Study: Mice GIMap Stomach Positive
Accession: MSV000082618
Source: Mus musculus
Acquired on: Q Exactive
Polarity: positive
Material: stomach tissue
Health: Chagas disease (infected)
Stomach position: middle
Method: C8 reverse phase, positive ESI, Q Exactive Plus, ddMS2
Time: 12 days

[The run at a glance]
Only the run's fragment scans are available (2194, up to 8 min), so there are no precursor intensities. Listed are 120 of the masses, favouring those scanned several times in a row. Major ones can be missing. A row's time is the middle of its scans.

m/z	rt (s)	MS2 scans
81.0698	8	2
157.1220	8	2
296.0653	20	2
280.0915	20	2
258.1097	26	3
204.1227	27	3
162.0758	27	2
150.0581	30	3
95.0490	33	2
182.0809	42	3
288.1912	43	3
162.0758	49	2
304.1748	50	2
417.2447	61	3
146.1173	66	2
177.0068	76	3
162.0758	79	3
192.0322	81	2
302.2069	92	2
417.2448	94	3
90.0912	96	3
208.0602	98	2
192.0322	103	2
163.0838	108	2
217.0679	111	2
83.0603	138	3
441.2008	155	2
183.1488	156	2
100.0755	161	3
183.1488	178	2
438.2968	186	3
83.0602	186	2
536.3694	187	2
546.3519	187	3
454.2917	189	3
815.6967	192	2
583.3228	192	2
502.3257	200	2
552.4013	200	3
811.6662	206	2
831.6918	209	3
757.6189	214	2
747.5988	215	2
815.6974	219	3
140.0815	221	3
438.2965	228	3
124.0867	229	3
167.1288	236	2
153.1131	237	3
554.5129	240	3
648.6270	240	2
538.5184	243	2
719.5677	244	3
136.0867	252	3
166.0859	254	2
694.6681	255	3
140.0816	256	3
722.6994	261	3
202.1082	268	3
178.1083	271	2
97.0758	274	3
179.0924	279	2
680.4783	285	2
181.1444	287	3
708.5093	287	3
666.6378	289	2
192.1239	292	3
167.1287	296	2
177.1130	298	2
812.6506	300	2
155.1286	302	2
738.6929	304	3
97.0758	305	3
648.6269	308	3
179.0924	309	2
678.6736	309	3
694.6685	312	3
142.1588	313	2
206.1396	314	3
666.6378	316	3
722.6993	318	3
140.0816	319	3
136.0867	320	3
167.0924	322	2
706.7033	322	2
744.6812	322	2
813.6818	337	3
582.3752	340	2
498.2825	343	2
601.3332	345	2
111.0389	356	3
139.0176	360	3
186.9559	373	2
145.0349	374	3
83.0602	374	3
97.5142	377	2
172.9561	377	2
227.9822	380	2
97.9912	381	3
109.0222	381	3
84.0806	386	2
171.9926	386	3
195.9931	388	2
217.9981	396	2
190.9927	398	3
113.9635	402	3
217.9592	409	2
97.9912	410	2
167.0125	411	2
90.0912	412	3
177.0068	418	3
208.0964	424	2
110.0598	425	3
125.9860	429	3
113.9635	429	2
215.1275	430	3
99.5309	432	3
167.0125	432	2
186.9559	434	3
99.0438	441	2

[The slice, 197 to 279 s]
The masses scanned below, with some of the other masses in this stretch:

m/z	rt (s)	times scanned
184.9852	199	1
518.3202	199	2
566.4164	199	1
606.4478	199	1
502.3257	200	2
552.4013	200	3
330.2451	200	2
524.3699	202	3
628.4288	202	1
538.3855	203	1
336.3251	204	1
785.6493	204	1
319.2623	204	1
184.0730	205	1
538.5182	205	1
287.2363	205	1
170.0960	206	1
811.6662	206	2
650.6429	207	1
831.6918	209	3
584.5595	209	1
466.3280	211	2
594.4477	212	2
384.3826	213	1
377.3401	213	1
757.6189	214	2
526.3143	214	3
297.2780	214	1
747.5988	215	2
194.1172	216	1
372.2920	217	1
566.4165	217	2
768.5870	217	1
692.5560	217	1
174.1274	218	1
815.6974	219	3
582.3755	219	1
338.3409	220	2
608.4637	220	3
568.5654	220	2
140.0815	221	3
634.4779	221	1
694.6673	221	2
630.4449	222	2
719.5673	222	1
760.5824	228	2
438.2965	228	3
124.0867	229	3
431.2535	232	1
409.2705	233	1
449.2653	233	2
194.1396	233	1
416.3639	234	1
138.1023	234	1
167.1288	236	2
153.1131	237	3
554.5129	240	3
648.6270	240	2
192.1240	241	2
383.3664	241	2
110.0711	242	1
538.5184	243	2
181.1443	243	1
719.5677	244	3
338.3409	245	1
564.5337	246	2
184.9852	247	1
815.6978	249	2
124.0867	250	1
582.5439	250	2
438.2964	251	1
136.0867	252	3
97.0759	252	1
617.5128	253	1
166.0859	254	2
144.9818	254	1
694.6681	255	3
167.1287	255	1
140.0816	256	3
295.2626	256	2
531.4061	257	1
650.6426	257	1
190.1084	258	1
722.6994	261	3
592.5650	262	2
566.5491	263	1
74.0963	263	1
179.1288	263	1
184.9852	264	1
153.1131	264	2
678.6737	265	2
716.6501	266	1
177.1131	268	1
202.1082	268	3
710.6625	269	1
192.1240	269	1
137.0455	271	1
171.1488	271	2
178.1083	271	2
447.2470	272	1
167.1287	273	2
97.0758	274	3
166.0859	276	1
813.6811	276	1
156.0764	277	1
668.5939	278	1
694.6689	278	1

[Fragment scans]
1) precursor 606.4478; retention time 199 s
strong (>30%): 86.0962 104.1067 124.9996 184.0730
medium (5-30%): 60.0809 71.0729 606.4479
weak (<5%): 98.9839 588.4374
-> LPC 24:1, C32H64NO7P, [M+H]+; lysophosphatidylcholine by its class-specific fragments.
Assigned peaks: m/z 60.0809 C3H10N+; m/z 86.0962 C5H12N+; m/z 98.9839 H4O4P+; m/z 104.1067 C5H14NO+; m/z 124.9996 C2H6O4P+; m/z 184.0730 C5H15NO4P+; m/z 588.4374 C32H63NO6P+ (loss of H2O); m/z 606.4479 precursor

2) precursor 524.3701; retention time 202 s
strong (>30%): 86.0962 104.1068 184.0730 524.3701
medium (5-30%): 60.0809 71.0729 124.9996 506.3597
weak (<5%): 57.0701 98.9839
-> LPC 18:0, C26H54NO7P, [M+H]+; lysophosphatidylcholine by its class-specific fragments. Branching and the place of the chain on the backbone are not determined.
Assigned peaks: m/z 60.0809 C3H10N+; m/z 86.0962 C5H12N+; m/z 98.9839 H4O4P+; m/z 104.1068 C5H14NO+; m/z 124.9996 C2H6O4P+; m/z 184.0730 C5H15NO4P+; m/z 506.3597 C26H53NO6P+ (loss of H2O); m/z 524.3701 precursor

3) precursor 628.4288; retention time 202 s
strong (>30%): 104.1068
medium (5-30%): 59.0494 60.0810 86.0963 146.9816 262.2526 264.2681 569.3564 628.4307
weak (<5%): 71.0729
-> Elutes with scan 1, and the two masses fit one molecule, C32H64NO7P, as [M+H]+ there and [M+Na]+ here. [M+Na]+ of LPC 24:1, C32H64NO7P. (p = 0.93).
Assigned peaks: m/z 59.0494 C3H7O+; m/z 60.0810 C3H10N+; m/z 86.0963 C5H12N+; m/z 104.1068 C5H14NO+; m/z 146.9816 C2H5NaO4P+; m/z 262.2526 C18H32N+; m/z 264.2681 C18H34N+; m/z 569.3564 C29H55NaO7P+ (loss of C3H9N); m/z 628.4307 precursor

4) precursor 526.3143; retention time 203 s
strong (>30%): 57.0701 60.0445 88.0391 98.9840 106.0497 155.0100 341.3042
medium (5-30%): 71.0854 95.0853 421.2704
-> [M+H]+ of LPS 18:0, C24H48NO9P. (p = 0.94).
Assigned peaks: m/z 57.0701 C4H9+; m/z 60.0445 C2H6NO+; m/z 71.0854 C5H11+; m/z 88.0391 C3H6NO2+; m/z 95.0853 C7H11+; m/z 98.9840 H4O4P+; m/z 106.0497 C3H8NO3+; m/z 155.0100 C3H8O5P+; m/z 341.3042 C21H41O3+; m/z 421.2704 C21H42O6P+

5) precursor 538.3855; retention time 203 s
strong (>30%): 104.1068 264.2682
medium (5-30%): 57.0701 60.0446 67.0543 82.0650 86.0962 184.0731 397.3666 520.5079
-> Ion formula C27H57NO7P+; adduct and structure open. (p = 0.95).
Assigned peaks: m/z 57.0701 C4H9+; m/z 60.0446 C2H6NO+; m/z 67.0543 C5H7+; m/z 82.0650 C5H8N+; m/z 86.0962 C5H12N+; m/z 104.1068 C5H14NO+; m/z 184.0731 C5H15NO4P+; m/z 264.2682 C18H34N+; m/z 397.3666 C25H49O3+

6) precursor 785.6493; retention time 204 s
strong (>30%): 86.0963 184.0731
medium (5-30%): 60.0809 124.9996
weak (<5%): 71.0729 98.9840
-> sphingomyelin; SM 40:2;O2; C45H89N2O6P; [M+H]+. Only the total of carbons and double bonds is known.
Assigned peaks: m/z 60.0809 C3H10N+; m/z 86.0963 C5H12N+; m/z 98.9840 H4O4P+; m/z 124.9996 C2H6O4P+; m/z 184.0731 C5H15NO4P+

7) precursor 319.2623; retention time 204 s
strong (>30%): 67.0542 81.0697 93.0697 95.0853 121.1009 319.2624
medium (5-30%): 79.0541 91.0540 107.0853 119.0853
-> Ion formula C21H35O2+; adduct and structure open. (p = 1.00).
Assigned peaks: m/z 67.0542 C5H7+; m/z 79.0541 C6H7+; m/z 81.0697 C6H9+; m/z 91.0540 C7H7+; m/z 93.0697 C7H9+; m/z 95.0853 C7H11+; m/z 107.0853 C8H11+; m/z 119.0853 C9H11+; m/z 121.1009 C9H13+; m/z 319.2624 precursor

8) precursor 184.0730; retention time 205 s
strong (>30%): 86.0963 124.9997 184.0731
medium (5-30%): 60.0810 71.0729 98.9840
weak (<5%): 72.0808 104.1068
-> Ion formula C5H15NO4P+; adduct and structure open. Possibly formed in the source. (p = 1.00).
Assigned peaks: m/z 60.0810 C3H10N+; m/z 72.0808 C4H10N+; m/z 86.0963 C5H12N+ (loss of H3PO4); m/z 98.9840 H4O4P+ (loss of C5H11N); m/z 104.1068 C5H14NO+ (loss of HPO3); m/z 124.9997 C2H6O4P+ (loss of C3H9N); m/z 184.0731 precursor

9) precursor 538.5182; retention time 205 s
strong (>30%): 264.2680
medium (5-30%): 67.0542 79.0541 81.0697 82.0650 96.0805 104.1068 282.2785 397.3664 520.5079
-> [M+H]+ of Cer 18:1;O2/16:0, C34H67NO3 (rule-based lipid annotation).
Assigned peaks: m/z 67.0542 C5H7+; m/z 79.0541 C6H7+; m/z 81.0697 C6H9+; m/z 82.0650 C5H8N+; m/z 96.0805 C6H10N+; m/z 264.2680 C18H34N+; m/z 282.2785 C18H36NO+; m/z 397.3664 C25H49O3+; m/z 520.5079 C34H66NO2+ (loss of H2O)

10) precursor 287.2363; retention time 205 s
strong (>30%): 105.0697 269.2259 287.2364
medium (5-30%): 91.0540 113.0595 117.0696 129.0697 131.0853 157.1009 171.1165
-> Ion formula C20H31O+; adduct and structure open. (p = 1.00).
Assigned peaks: m/z 91.0540 C7H7+; m/z 105.0697 C8H9+; m/z 117.0696 C9H9+; m/z 129.0697 C10H9+; m/z 131.0853 C10H11+; m/z 157.1009 C12H13+; m/z 171.1165 C13H15+; m/z 269.2259 C20H29+ (loss of H2O); m/z 287.2364 precursor

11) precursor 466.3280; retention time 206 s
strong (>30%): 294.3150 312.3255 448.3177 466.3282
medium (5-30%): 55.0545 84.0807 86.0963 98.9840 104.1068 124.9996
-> Likely formula C23H48NO6P ([M+H]+, ion C23H49NO6P+). (p = 0.96).
Assigned peaks: m/z 55.0545 C4H7+; m/z 84.0807 C5H10N+; m/z 86.0963 C5H12N+; m/z 98.9840 H4O4P+; m/z 104.1068 C5H14NO+; m/z 124.9996 C2H6O4P+; m/z 294.3150 C20H40N+; m/z 312.3255 C20H42NO+; m/z 448.3177 C23H47NO5P+ (loss of H2O); m/z 466.3282 precursor

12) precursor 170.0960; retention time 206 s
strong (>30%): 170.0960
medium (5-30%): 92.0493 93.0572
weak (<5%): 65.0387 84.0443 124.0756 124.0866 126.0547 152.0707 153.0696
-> Ion formula C12H12N+; adduct and structure open. (p = 1.00).
Assigned peaks: m/z 65.0387 C5H5+; m/z 92.0493 C6H6N+ (loss of C6H6); m/z 93.0572 C6H7N+•; m/z 153.0696 C12H9+ (loss of NH3); m/z 170.0960 precursor

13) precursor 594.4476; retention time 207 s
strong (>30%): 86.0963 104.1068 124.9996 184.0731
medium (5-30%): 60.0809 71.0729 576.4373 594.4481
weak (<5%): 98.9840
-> Fragments are those of a lysophosphatidylcholine. Mass fits LPC 23:0, C31H64NO7P, as [M+H]+. Branching and the place of the chain on the backbone are not determined.
Assigned peaks: m/z 60.0809 C3H10N+; m/z 86.0963 C5H12N+; m/z 98.9840 H4O4P+; m/z 104.1068 C5H14NO+; m/z 124.9996 C2H6O4P+; m/z 184.0731 C5H15NO4P+; m/z 576.4373 C31H63NO6P+ (loss of H2O); m/z 594.4481 precursor

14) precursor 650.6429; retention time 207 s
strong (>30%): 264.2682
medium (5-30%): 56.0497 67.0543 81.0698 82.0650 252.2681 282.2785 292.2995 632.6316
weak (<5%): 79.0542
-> ceramide; Cer 18:1;O2/24:0; C42H83NO3; [M+H]+. Double-bond positions are not determined.
Assigned peaks: m/z 56.0497 C3H6N+; m/z 67.0543 C5H7+; m/z 79.0542 C6H7+; m/z 81.0698 C6H9+; m/z 82.0650 C5H8N+; m/z 252.2681 C17H34N+; m/z 264.2682 C18H34N+; m/z 282.2785 C18H36NO+; m/z 292.2995 C20H38N+; m/z 632.6316 C42H82NO2+ (loss of H2O)

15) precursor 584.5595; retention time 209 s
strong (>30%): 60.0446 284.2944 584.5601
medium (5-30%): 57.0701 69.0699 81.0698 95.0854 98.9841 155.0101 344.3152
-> Best ion formula, uncertain: C36H74NO4+. (p = 0.89).
Assigned peaks: m/z 57.0701 C4H9+; m/z 60.0446 C2H6NO+; m/z 69.0699 C5H9+; m/z 81.0698 C6H9+; m/z 95.0854 C7H11+; m/z 284.2944 C18H38NO+; m/z 344.3152 C20H42NO3+; m/z 584.5601 precursor

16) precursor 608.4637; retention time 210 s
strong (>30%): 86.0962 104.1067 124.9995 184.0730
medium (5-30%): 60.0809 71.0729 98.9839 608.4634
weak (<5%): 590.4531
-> lysophosphatidylcholine; LPC 24:0; C32H66NO7P; [M+H]+. Branching and the place of the chain on the backbone are not determined.
Assigned peaks: m/z 60.0809 C3H10N+; m/z 86.0962 C5H12N+; m/z 98.9839 H4O4P+; m/z 104.1067 C5H14NO+; m/z 124.9995 C2H6O4P+; m/z 184.0730 C5H15NO4P+; m/z 590.4531 C32H65NO6P+ (loss of H2O); m/z 608.4634 precursor

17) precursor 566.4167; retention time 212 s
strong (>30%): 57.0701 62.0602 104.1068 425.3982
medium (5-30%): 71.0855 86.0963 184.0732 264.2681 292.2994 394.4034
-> Ion formula C29H61NO7P+; adduct and structure open. (p = 0.99).
Assigned peaks: m/z 57.0701 C4H9+; m/z 62.0602 C2H8NO+; m/z 71.0855 C5H11+; m/z 86.0963 C5H12N+; m/z 104.1068 C5H14NO+; m/z 184.0732 C5H15NO4P+; m/z 264.2681 C18H34N+; m/z 292.2994 C20H38N+; m/z 394.4034 C26H52NO+; m/z 425.3982 C27H53O3+

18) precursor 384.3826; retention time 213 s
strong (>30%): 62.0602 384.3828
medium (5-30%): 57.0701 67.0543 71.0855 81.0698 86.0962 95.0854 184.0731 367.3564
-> Level 3: NAE 22:0 | C24H49NO2 | [M+H]+.
Assigned peaks: m/z 57.0701 C4H9+; m/z 62.0602 C2H8NO+; m/z 67.0543 C5H7+; m/z 71.0855 C5H11+; m/z 81.0698 C6H9+; m/z 95.0854 C7H11+; m/z 367.3564 C24H47O2+ (loss of NH3); m/z 384.3828 precursor

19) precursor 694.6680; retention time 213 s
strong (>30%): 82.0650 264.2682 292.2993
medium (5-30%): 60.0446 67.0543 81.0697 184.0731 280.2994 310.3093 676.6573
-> Likely formula C44H87NO4 ([M+H]+, ion C44H88NO4+). (p = 0.94).
Assigned peaks: m/z 60.0446 C2H6NO+; m/z 67.0543 C5H7+; m/z 81.0697 C6H9+; m/z 82.0650 C5H8N+; m/z 264.2682 C18H34N+; m/z 280.2994 C19H38N+; m/z 292.2993 C20H38N+; m/z 310.3093 C20H40NO+; m/z 676.6573 C44H86NO3+ (loss of H2O)

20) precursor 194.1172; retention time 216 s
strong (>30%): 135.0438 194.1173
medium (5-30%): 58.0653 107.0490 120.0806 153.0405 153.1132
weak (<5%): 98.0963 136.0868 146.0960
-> Ion formula C11H16NO2+; adduct and structure open. (p = 1.00).
Assigned peaks: m/z 58.0653 C3H8N+; m/z 98.0963 C6H12N+ (loss of C5H4O2); m/z 107.0490 C7H7O+ (loss of C4H9NO); m/z 120.0806 C8H10N+ (loss of C3H6O2); m/z 135.0438 C8H7O2+ (loss of C3H9N); m/z 146.0960 C10H12N+ (loss of CH4O2); m/z 194.1173 precursor

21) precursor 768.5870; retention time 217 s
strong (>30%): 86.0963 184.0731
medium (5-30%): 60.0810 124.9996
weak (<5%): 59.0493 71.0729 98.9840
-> ether phosphatidylcholine; PC O-36:4; C44H82NO7P; [M+H]+. Only the total of carbons and double bonds is known.
Assigned peaks: m/z 59.0493 C3H7O+; m/z 60.0810 C3H10N+; m/z 86.0963 C5H12N+; m/z 124.9996 C2H6O4P+; m/z 184.0731 C5H15NO4P+

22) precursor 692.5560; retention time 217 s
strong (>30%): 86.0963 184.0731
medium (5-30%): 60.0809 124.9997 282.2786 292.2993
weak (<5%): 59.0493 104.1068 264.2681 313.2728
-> [M+H]+ of PC O-30:0, C38H78NO7P (rule-based lipid annotation).
Assigned peaks: m/z 59.0493 C3H7O+; m/z 60.0809 C3H10N+; m/z 86.0963 C5H12N+; m/z 124.9997 C2H6O4P+; m/z 184.0731 C5H15NO4P+; m/z 282.2786 C18H36NO+; m/z 292.2993 C20H38N+; m/z 313.2728 C19H37O3+

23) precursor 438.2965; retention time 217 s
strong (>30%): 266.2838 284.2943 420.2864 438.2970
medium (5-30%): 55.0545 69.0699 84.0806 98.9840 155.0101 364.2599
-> Level 3: C21H44NO6P | [M+H]+ | LPE O-16:1 or isomer.
Assigned peaks: m/z 84.0806 C5H10N+; m/z 98.9840 H4O4P+; m/z 155.0101 C3H8O5P+; m/z 266.2838 C18H36N+; m/z 284.2943 C18H38NO+; m/z 364.2599 C18H39NO4P+ (loss of C3H6O2); m/z 420.2864 C21H43NO5P+ (loss of H2O); m/z 438.2970 precursor

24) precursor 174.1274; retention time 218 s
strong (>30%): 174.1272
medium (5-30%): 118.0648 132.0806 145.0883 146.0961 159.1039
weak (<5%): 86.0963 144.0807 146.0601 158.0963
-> Ion formula C12H16N+; adduct and structure open. (p = 1.00).
Assigned peaks: m/z 86.0963 C5H12N+ (loss of C7H4); m/z 118.0648 C8H8N+ (loss of C4H8); m/z 132.0806 C9H10N+ (loss of C3H6); m/z 144.0807 C10H10N+ (loss of C2H6); m/z 145.0883 C10H11N+•; m/z 146.0961 C10H12N+ (loss of C2H4); m/z 158.0963 C11H12N+ (loss of CH4); m/z 159.1039 C11H13N+•; m/z 174.1272 precursor

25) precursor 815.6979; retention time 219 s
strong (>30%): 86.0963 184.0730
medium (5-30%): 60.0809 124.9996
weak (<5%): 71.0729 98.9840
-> Level 3: SM 42:1;O2 | C47H95N2O6P | [M+H]+. Only the total of carbons and double bonds is known.
Assigned peaks: m/z 60.0809 C3H10N+; m/z 86.0963 C5H12N+; m/z 124.9996 C2H6O4P+; m/z 184.0730 C5H15NO4P+

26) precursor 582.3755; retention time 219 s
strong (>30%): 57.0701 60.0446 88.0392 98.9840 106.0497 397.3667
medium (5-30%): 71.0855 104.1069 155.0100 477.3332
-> [M+H]+ of LPS 22:0, C28H56NO9P. (p = 0.94).
Assigned peaks: m/z 57.0701 C4H9+; m/z 60.0446 C2H6NO+; m/z 71.0855 C5H11+; m/z 88.0392 C3H6NO2+; m/z 98.9840 H4O4P+; m/z 104.1069 C5H14NO+; m/z 106.0497 C3H8NO3+; m/z 155.0100 C3H8O5P+; m/z 397.3667 C25H49O3+; m/z 477.3332 C25H50O6P+

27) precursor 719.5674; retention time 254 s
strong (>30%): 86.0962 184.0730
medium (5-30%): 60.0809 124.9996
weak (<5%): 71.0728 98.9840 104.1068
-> Likely formula C39H79N2O7P ([M+H]+, ion C39H80N2O7P+). (p = 0.87).
Assigned peaks: m/z 60.0809 C3H10N+; m/z 86.0962 C5H12N+; m/z 124.9996 C2H6O4P+; m/z 184.0730 C5H15NO4P+

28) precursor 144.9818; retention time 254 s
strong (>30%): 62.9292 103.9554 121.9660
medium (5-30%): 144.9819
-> Likely inorganic or metal-containing ion. (p = 0.80)

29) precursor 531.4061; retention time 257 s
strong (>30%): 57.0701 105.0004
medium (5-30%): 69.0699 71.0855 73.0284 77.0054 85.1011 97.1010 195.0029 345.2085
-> [M+H]+ of C30H58O5S; probably CCCCCCCCCCCCOC(=O)CCSCCC(=O)OCCCCCCC(O)CCCCC or a near isomer. (p = 0.87).
Assigned peaks: m/z 57.0701 C4H9+; m/z 69.0699 C5H9+; m/z 71.0855 C5H11+; m/z 73.0284 C3H5O2+; m/z 77.0054 C2H5OS+; m/z 85.1011 C6H13+; m/z 97.1010 C7H13+; m/z 105.0004 C3H5O2S+; m/z 345.2085 C18H33O4S+

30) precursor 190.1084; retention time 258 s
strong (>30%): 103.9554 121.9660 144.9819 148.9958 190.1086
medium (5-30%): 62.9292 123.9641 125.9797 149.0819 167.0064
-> Ion formula C9H12N5+; adduct and structure open. This ion alone may not settle the call. Much of the strong signal is not assigned to this ion.

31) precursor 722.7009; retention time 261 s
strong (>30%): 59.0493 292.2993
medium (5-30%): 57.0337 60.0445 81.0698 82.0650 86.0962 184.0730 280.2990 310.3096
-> Likely formula C46H91NO4 ([M+H]+, ion C46H92NO4+). (p = 0.86).
Assigned peaks: m/z 57.0337 C3H5O+; m/z 59.0493 C3H7O+; m/z 60.0445 C2H6NO+; m/z 81.0698 C6H9+; m/z 82.0650 C5H8N+; m/z 86.0962 C5H12N+; m/z 280.2990 C19H38N+; m/z 292.2993 C20H38N+; m/z 310.3096 C20H40NO+

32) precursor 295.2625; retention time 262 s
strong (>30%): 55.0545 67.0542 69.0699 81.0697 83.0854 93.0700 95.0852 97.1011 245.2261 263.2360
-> A weak lead: FA 18:1;O methyl ester, C19H36O3, [M+H-H2O]+. (p = 0.66).
Assigned peaks: m/z 55.0545 C4H7+; m/z 67.0542 C5H7+; m/z 69.0699 C5H9+; m/z 81.0697 C6H9+; m/z 83.0854 C6H11+; m/z 93.0700 C7H9+; m/z 95.0852 C7H11+; m/z 97.1011 C7H13+; m/z 245.2261 C18H29+; m/z 263.2360 C18H31O+ (loss of CH4O)

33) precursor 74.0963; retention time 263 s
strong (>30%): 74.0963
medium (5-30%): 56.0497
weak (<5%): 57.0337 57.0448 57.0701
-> Best ion formula, uncertain: C4H12N+.

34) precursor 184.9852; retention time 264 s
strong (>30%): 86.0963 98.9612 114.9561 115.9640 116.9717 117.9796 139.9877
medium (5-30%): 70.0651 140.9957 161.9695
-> Likely inorganic or metal-containing ion. (p = 0.80)

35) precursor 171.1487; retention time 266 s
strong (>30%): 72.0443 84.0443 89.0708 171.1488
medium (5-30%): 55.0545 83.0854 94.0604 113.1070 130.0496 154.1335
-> Likely formula C9H18N2O ([M+H]+, ion C9H19N2O+). (p = 0.79).
Assigned peaks: m/z 55.0545 C4H7+; m/z 72.0443 C3H6NO+ (loss of C6H13N); m/z 83.0854 C6H11+ (loss of C3H8N2O); m/z 84.0443 C4H6NO+ (loss of C5H13N); m/z 89.0708 C3H9N2O+ (loss of C6H10); m/z 113.1070 C6H13N2+ (loss of C3H6O); m/z 171.1488 precursor

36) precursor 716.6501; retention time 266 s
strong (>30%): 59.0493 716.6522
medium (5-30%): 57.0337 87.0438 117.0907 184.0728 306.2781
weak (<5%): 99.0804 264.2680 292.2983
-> Probably Cer 44:1;O3, C44H87NO4, as [M+Na]+. This ion alone may not settle the call. (p = 0.89).
Assigned peaks: m/z 57.0337 C3H5O+; m/z 59.0493 C3H7O+; m/z 87.0438 C4H7O2+; m/z 99.0804 C6H11O+; m/z 117.0907 C6H13O2+; m/z 264.2680 C18H34N+; m/z 306.2781 C20H36NO+; m/z 716.6522 precursor

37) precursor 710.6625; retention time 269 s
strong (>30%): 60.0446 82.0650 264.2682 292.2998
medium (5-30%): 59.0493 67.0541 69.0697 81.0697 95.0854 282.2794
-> Best ion formula, uncertain: C44H88NO5+. (p = 0.71).
Assigned peaks: m/z 59.0493 C3H7O+; m/z 60.0446 C2H6NO+; m/z 67.0541 C5H7+; m/z 69.0697 C5H9+; m/z 81.0697 C6H9+; m/z 82.0650 C5H8N+; m/z 95.0854 C7H11+; m/z 264.2682 C18H34N+; m/z 282.2794 C18H36NO+; m/z 292.2998 C20H38N+

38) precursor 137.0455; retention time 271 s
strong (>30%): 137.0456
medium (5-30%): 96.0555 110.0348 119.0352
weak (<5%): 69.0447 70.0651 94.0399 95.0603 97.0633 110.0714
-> Tentatively Hypoxanthine, Oc1ncnc2nc[nH]c12 (C5H4N4O, [M+H]+).

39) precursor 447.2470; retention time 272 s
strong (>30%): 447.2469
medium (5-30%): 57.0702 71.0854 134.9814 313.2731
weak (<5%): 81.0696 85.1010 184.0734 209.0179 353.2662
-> Tentative formulas, best first: C20H41NaO7P+, score 0.78. Top candidate: [M+Na]+ of C20H41O7P. Under C20H41NaO7P+: assigned product ions: 353.2662 C19H38NaO4+, 313.2731 C19H37O3+, 209.0179 C4H11NaO6P+, 134.9814 CH5NaO4P+, 85.1010 C6H13+, 81.0696 C6H9+, 71.0854 C5H11+, 57.0702 C4H9+.

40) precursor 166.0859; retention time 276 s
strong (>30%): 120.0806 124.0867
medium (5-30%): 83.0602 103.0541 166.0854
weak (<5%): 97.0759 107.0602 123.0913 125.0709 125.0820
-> [M+H]+ of C9H11NO2, probably Phenylalanine, NC(Cc1ccccc1)C(=O)O. (p = 0.88).
Structure candidates for C9H11NO2 [M+H]+, most likely first: Phenylalanine, NC(Cc1ccccc1)C(=O)O (0.88); something else (0.12)
Assigned peaks: m/z 103.0541 C8H7+ (loss of CH5NO2); m/z 120.0806 C8H10N+ phenylalanine immonium; m/z 166.0854 precursor

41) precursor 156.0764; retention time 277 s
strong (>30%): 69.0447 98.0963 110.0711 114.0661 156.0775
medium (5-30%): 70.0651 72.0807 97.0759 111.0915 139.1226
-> [M+H]+ of C6H9N3O2, probably histidine, NC(Cc1c[nH]cn1)C(=O)O. (p = 0.71).
Structure candidates for C6H9N3O2 [M+H]+, most likely first: histidine, NC(Cc1c[nH]cn1)C(=O)O (0.71); something else (0.29)
Assigned peaks: m/z 69.0447 C3H5N2+ (loss of C3H5NO2); m/z 70.0651 C4H8N+ (loss of C2H2N2O2); m/z 72.0807 C4H10N+ (loss of C2N2O2); m/z 97.0759 C5H9N2+ (loss of CHNO2); m/z 110.0711 C5H8N3+ histidine immonium; m/z 114.0661 C4H8N3O+ (loss of C2H2O); m/z 156.0775 precursor

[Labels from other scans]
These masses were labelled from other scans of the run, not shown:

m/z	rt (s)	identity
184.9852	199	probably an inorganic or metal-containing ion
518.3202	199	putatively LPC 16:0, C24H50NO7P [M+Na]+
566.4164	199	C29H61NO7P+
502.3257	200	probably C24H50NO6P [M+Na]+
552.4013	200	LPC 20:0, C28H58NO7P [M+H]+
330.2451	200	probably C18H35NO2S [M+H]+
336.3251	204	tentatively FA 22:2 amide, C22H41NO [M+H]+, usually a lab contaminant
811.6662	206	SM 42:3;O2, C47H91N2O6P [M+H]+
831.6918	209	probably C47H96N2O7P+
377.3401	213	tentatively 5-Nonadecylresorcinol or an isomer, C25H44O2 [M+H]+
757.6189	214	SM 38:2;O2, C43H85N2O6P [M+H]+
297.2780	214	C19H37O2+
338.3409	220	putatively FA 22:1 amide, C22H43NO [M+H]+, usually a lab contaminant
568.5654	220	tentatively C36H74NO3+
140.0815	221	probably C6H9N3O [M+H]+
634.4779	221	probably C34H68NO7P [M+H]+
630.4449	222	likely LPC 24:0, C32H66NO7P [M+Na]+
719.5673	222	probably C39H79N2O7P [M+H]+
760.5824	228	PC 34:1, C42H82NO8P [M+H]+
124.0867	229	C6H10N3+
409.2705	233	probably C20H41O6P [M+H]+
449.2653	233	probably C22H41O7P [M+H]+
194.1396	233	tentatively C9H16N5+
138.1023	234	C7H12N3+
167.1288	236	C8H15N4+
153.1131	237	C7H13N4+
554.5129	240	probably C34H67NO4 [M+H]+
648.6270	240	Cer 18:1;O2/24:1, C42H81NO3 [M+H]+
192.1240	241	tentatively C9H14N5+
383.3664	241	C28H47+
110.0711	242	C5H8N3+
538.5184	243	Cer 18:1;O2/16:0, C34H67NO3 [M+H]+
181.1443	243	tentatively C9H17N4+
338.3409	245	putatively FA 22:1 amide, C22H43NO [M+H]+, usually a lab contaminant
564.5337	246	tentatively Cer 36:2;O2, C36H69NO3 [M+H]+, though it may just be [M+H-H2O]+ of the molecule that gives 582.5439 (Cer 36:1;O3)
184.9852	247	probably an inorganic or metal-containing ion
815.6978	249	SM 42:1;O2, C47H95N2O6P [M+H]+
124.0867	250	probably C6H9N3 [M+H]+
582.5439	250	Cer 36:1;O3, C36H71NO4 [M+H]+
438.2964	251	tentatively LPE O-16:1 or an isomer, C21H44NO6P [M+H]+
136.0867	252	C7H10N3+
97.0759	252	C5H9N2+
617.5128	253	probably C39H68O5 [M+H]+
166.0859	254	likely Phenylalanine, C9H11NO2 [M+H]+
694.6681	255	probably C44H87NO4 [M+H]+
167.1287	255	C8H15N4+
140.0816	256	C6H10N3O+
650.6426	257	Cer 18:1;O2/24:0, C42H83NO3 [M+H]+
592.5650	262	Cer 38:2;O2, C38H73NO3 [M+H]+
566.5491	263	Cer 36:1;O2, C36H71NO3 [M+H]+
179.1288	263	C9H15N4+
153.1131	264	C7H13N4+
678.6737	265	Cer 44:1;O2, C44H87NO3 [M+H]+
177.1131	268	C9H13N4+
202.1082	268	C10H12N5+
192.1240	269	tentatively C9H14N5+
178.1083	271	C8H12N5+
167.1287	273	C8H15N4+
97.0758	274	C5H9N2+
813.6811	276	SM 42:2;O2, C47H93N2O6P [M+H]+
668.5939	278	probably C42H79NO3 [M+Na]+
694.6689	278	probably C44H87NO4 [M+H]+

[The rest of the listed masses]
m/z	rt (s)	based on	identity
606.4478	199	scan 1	LPC 24:1, C32H64NO7P [M+H]+
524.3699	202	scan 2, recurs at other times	LPC 18:0, C26H54NO7P [M+H]+ (perhaps background, or a peak's tail)
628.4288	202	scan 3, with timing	probably [M+Na]+ of the molecule that gives 606.4478 (LPC 24:1)
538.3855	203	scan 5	C27H57NO7P+
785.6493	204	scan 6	SM 40:2;O2, C45H89N2O6P [M+H]+
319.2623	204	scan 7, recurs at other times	C21H35O2+ (perhaps background, or a peak's tail)
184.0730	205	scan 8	C5H15NO4P+
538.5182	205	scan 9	Cer 18:1;O2/16:0, C34H67NO3 [M+H]+
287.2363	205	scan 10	C20H31O+
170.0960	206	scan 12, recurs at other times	C12H12N+ (perhaps background, or a peak's tail)
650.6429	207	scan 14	Cer 18:1;O2/24:0, C42H83NO3 [M+H]+
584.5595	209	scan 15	tentatively C36H74NO4+
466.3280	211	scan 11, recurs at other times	probably C23H48NO6P [M+H]+ (perhaps background, or a peak's tail)
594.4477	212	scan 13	LPC 23:0, C31H64NO7P [M+H]+
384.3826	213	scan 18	NAE 22:0, C24H49NO2 [M+H]+
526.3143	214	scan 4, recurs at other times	LPS 18:0, C24H48NO9P [M+H]+ (perhaps background, or a peak's tail)
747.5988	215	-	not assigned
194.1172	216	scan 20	C11H16NO2+
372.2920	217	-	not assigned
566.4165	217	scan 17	C29H61NO7P+
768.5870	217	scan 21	PC O-36:4, C44H82NO7P [M+H]+
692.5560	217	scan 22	PC O-30:0, C38H78NO7P [M+H]+
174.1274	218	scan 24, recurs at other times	C12H16N+ (perhaps background, or a peak's tail)
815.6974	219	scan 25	SM 42:1;O2, C47H95N2O6P [M+H]+
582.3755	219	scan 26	LPS 22:0, C28H56NO9P [M+H]+
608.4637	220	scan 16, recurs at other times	LPC 24:0, C32H66NO7P [M+H]+ (perhaps background, or a peak's tail)
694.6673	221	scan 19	probably C44H87NO4 [M+H]+
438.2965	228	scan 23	tentatively LPE O-16:1 or an isomer, C21H44NO6P [M+H]+
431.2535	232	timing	probably [M+Na]+ of the molecule that gives 409.2705 (C20H41O6P)
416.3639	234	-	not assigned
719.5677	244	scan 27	probably C39H79N2O7P [M+H]+
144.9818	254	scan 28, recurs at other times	probably an inorganic or metal-containing ion (perhaps background, or a peak's tail)
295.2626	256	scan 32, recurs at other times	tentatively FA 18:1;O methyl ester, C19H36O3 [M+H-H2O]+ (perhaps background, or a peak's tail)
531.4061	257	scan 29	likely CCCCCCCCCCCCOC(=O)CCSCCC(=O)OCCCCCCC(O)CCCCC or an isomer, C30H58O5S [M+H]+, usually a lab contaminant
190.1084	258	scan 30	probably C9H12N5+ (the spectrum may be mixed)
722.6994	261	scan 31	probably C46H91NO4 [M+H]+
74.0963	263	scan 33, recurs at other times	tentatively C4H12N+ (perhaps background, or a peak's tail)
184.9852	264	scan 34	probably an inorganic or metal-containing ion
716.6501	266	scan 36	likely Cer 44:1;O3, C44H87NO4 [M+Na]+
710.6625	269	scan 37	tentatively C44H88NO5+
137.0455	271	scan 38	tentatively Hypoxanthine, C5H4N4O [M+H]+
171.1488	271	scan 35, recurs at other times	probably C9H18N2O [M+H]+ (perhaps background, or a peak's tail)
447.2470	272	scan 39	not assigned
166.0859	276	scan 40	likely Phenylalanine, C9H11NO2 [M+H]+
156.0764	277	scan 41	likely histidine, C6H9N3O2 [M+H]+

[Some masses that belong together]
- At 199 s, 2 masses probably come from one molecule, LPC 24:1 (C32H64NO7P): 606.4478 [M+H]+ and 628.4288 [M+Na]+.
- At 233 s, 2 masses probably come from one molecule, C20H41O6P: 409.2705 [M+H]+ and 431.2535 [M+Na]+.